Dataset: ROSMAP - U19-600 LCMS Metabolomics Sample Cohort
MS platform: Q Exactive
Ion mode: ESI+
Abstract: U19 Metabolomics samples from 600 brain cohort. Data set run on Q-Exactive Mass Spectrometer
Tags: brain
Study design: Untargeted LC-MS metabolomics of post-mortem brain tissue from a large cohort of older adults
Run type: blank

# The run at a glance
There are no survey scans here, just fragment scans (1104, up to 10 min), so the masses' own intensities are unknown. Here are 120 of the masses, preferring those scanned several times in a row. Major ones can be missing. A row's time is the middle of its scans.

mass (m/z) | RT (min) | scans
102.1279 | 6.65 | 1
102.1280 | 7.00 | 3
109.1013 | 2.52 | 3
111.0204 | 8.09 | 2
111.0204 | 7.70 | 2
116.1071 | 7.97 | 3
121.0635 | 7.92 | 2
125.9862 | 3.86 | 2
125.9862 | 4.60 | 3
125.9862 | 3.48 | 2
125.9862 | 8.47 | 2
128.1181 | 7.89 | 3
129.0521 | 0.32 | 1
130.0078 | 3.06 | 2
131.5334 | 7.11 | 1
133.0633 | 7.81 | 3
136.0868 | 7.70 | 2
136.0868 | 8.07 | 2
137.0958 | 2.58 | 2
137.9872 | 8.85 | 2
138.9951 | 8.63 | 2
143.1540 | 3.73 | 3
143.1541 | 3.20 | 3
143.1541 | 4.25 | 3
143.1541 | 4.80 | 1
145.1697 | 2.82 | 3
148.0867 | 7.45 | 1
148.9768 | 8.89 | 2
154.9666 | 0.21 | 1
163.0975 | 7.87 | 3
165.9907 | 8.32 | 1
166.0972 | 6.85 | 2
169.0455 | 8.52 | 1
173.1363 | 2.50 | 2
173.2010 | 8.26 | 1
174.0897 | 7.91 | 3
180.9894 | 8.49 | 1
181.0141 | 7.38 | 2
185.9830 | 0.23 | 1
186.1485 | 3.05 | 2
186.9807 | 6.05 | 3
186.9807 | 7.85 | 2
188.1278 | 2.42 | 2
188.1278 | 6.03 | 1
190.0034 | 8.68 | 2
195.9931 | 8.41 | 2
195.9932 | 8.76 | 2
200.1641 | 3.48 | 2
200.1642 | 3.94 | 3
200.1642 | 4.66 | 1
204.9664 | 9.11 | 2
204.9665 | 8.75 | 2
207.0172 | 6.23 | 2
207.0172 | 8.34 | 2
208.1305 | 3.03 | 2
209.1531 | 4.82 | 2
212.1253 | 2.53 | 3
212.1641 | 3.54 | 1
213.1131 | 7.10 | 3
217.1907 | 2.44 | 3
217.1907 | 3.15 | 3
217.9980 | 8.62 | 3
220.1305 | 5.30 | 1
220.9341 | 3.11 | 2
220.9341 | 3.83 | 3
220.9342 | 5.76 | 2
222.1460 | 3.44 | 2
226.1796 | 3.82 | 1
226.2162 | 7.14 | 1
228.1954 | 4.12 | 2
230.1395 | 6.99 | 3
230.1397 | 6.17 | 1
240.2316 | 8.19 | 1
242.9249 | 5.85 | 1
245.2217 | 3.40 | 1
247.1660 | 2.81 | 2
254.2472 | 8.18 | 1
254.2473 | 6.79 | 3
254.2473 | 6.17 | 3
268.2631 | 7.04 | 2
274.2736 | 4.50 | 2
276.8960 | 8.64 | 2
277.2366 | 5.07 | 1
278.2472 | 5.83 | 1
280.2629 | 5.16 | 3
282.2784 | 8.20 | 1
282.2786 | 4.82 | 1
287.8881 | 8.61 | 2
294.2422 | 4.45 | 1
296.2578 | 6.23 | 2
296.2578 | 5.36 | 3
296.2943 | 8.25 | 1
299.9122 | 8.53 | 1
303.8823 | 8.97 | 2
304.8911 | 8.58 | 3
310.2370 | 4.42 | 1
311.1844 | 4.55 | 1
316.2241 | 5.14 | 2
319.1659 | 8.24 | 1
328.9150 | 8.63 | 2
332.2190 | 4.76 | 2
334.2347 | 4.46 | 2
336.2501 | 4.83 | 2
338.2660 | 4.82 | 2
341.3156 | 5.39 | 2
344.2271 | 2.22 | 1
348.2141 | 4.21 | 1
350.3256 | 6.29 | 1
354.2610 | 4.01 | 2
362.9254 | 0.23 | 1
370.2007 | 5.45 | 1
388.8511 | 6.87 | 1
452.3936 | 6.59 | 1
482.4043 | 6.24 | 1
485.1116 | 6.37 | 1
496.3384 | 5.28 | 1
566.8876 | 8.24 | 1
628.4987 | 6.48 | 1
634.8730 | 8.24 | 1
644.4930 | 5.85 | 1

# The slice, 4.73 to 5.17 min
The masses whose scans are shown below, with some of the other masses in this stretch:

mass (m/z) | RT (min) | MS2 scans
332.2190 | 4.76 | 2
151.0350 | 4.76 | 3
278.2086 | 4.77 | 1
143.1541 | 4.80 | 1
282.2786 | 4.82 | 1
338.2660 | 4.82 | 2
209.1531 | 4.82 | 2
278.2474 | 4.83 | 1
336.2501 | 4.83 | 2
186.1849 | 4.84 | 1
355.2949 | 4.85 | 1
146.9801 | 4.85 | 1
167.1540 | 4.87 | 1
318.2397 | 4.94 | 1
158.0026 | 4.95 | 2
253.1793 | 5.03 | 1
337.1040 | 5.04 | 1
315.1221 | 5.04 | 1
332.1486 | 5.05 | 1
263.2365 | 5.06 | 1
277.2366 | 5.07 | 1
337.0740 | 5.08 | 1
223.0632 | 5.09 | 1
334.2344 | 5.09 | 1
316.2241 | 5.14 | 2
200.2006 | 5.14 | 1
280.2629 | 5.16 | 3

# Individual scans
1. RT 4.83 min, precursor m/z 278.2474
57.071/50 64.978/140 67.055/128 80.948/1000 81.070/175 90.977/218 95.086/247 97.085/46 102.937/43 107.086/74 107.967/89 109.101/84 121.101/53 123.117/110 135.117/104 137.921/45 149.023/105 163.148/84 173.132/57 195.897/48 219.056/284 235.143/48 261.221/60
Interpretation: Tentative composition C18H32NO+. Some main peaks are unassigned, so the spectrum may be mixed.

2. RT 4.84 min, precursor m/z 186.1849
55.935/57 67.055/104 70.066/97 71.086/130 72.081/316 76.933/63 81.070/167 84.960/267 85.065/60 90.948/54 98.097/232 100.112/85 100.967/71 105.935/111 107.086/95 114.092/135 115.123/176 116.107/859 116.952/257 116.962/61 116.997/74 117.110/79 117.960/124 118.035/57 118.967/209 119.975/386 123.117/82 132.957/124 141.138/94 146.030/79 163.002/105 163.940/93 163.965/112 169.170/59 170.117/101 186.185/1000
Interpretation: Composition C11H24NO+; not identified further.

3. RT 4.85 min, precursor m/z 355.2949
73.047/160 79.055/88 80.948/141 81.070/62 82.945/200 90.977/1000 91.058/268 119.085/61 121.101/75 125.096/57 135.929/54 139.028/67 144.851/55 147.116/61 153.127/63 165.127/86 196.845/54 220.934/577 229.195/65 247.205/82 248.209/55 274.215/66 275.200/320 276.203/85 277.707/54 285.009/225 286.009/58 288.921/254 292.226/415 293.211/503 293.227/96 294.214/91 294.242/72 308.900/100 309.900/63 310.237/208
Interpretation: Unknown.

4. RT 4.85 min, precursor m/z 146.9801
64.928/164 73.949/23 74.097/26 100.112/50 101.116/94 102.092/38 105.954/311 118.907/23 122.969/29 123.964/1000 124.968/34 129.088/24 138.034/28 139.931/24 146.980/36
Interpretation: Likely inorganic or metal-containing ion.

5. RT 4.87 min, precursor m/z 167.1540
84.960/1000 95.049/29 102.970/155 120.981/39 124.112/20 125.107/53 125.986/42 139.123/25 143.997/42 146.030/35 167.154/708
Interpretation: Tentative composition C10H19N2+. This spectrum alone may not be enough to confirm it. Some main peaks are unassigned, so the spectrum may be mixed.

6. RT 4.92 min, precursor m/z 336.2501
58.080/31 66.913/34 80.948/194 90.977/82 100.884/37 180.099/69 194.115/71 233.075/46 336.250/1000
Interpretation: Tentative composition C18H35NNaO3+. This scan alone may not settle the call.

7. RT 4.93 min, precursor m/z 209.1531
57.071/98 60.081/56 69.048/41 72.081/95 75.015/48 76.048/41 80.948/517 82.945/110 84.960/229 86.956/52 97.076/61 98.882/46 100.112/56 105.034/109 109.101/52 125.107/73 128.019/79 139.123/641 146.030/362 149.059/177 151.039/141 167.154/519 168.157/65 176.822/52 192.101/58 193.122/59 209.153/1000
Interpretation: Composition C13H21O2+; not identified further. This scan alone may not settle the call. Some main peaks are unassigned, so the spectrum may be mixed.

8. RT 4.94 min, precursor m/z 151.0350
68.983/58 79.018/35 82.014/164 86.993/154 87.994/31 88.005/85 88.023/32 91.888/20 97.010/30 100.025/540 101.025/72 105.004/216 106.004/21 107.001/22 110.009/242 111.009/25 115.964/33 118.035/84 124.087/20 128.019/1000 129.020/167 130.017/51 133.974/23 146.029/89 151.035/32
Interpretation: Reads as magnesium adduct ion (MgC5H7N2O2+).

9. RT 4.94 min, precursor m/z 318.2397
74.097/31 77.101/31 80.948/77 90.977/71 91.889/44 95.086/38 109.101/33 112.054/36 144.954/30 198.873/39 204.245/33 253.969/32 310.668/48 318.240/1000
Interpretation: Tentative composition C18H33NNaO2+. Another ion of the same compound would help confirm this.

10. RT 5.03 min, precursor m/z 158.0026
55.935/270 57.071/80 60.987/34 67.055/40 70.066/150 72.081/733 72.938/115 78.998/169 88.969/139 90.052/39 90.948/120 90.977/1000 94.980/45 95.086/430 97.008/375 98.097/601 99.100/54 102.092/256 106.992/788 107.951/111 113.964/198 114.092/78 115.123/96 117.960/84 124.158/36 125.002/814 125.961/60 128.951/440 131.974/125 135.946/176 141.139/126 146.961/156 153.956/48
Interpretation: Not annotated.

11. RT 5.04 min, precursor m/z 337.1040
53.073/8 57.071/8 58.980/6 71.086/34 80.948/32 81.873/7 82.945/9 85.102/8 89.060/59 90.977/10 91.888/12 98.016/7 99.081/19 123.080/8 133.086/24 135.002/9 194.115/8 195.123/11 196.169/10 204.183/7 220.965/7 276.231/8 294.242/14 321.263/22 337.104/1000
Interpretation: Tentative composition C18H18NaO5+. This scan alone may not settle the call.

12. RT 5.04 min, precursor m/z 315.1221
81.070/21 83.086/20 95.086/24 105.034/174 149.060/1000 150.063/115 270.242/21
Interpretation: [M+H]+ of C18H18O5, probably Diethylene glycol dibenzoate, O=C(OCCOCCOC(=O)c1ccccc1)c1ccccc1.
Peak assignments:
  m/z 149.060 C9H9O2+ (*CCOC(=O)c1ccccc1)
  m/z 105.034 C7H5O+ benzoyl
Possible structures for C18H18O5 [M+H]+ (probability):
  Diethylene glycol dibenzoate, O=C(OCCOCCOC(=O)c1ccccc1)c1ccccc1, p=84%
  something else, p=16%

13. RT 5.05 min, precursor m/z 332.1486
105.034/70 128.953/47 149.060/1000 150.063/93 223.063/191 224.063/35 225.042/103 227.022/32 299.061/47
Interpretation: Appears at about the same time as scan 12, and the two masses fit one molecule, C18H18O5, as [M+H]+ there and [M+NH4]+ here. [M+NH4]+ of C18H18O5, probably Diethylene glycol dibenzoate, O=C(OCCOCCOC(=O)c1ccccc1)c1ccccc1. Class: Benzene and substituted derivatives. This scan alone may not settle the call.
Peak assignments:
  m/z 149.060 C9H9O2+ (*CCOC(=O)c1ccccc1)
  m/z 105.034 C7H5O+ benzoyl
Possible structures for C18H18O5 [M+NH4]+ (probability):
  Diethylene glycol dibenzoate, O=C(OCCOCCOC(=O)c1ccccc1)c1ccccc1, p=81%
  something else, p=19%

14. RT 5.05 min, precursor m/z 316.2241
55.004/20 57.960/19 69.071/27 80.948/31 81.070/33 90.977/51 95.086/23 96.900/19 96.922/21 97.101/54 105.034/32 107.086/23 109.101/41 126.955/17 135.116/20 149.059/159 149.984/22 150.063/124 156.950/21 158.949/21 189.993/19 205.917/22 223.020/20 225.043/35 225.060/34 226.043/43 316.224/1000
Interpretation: Composition C18H31NNaO2+; not identified further. Another ion of the same compound would help confirm this.

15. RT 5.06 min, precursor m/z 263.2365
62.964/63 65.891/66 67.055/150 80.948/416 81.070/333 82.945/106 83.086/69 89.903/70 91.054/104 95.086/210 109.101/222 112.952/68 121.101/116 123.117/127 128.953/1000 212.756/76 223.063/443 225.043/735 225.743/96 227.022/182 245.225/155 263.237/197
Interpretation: Composition C18H31O+; not identified further. This scan alone may not settle the call. Some main peaks are unassigned, so the spectrum may be mixed.

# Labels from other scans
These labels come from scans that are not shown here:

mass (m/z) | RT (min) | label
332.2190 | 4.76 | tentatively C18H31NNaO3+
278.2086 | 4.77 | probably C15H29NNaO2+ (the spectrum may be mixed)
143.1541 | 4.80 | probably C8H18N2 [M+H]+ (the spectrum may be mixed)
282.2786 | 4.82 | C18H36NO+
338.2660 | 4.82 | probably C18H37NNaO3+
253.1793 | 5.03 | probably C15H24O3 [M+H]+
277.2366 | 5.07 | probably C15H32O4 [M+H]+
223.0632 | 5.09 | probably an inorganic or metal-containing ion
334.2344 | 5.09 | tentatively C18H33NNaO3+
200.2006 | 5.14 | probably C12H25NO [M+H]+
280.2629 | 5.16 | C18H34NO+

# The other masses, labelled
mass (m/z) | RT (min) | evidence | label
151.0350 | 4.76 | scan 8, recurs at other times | probably a magnesium adduct ion (perhaps background, or a peak's tail)
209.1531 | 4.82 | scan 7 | probably C13H21O2+ (the spectrum may be mixed)
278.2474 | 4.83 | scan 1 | tentatively C18H32NO+ (the spectrum may be mixed)
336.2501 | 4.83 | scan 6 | tentatively C18H35NNaO3+
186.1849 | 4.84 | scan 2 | probably C11H24NO+
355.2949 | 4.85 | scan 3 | unknown
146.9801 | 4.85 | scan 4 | probably an inorganic or metal-containing ion
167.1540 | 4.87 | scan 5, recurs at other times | tentatively C10H19N2+ (the spectrum may be mixed) (perhaps background, or a peak's tail)
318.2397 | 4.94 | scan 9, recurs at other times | tentatively C18H33NNaO2+ (perhaps background, or a peak's tail)
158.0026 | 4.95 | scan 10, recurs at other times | unknown (perhaps background, or a peak's tail)
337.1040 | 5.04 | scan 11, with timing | probably [M+Na]+ of the molecule that gives 315.1221 (likely Diethylene glycol dibenzoate), usually a lab contaminant
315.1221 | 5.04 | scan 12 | likely Diethylene glycol dibenzoate, C18H18O5 [M+H]+, usually a lab contaminant
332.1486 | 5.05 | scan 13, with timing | probably [M+NH4]+ of the molecule that gives 315.1221 (likely Diethylene glycol dibenzoate), usually a lab contaminant
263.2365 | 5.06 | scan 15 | probably C18H31O+ (the spectrum may be mixed)
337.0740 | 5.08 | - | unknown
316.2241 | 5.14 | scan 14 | probably C18H31NNaO2+

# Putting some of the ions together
- At 5.04 min, 3 masses probably come from one molecule, likely Diethylene glycol dibenzoate (C18H18O5), usually a lab contaminant: 315.1221 [M+H]+, 337.1040 [M+Na]+ and 332.1486 [M+NH4]+.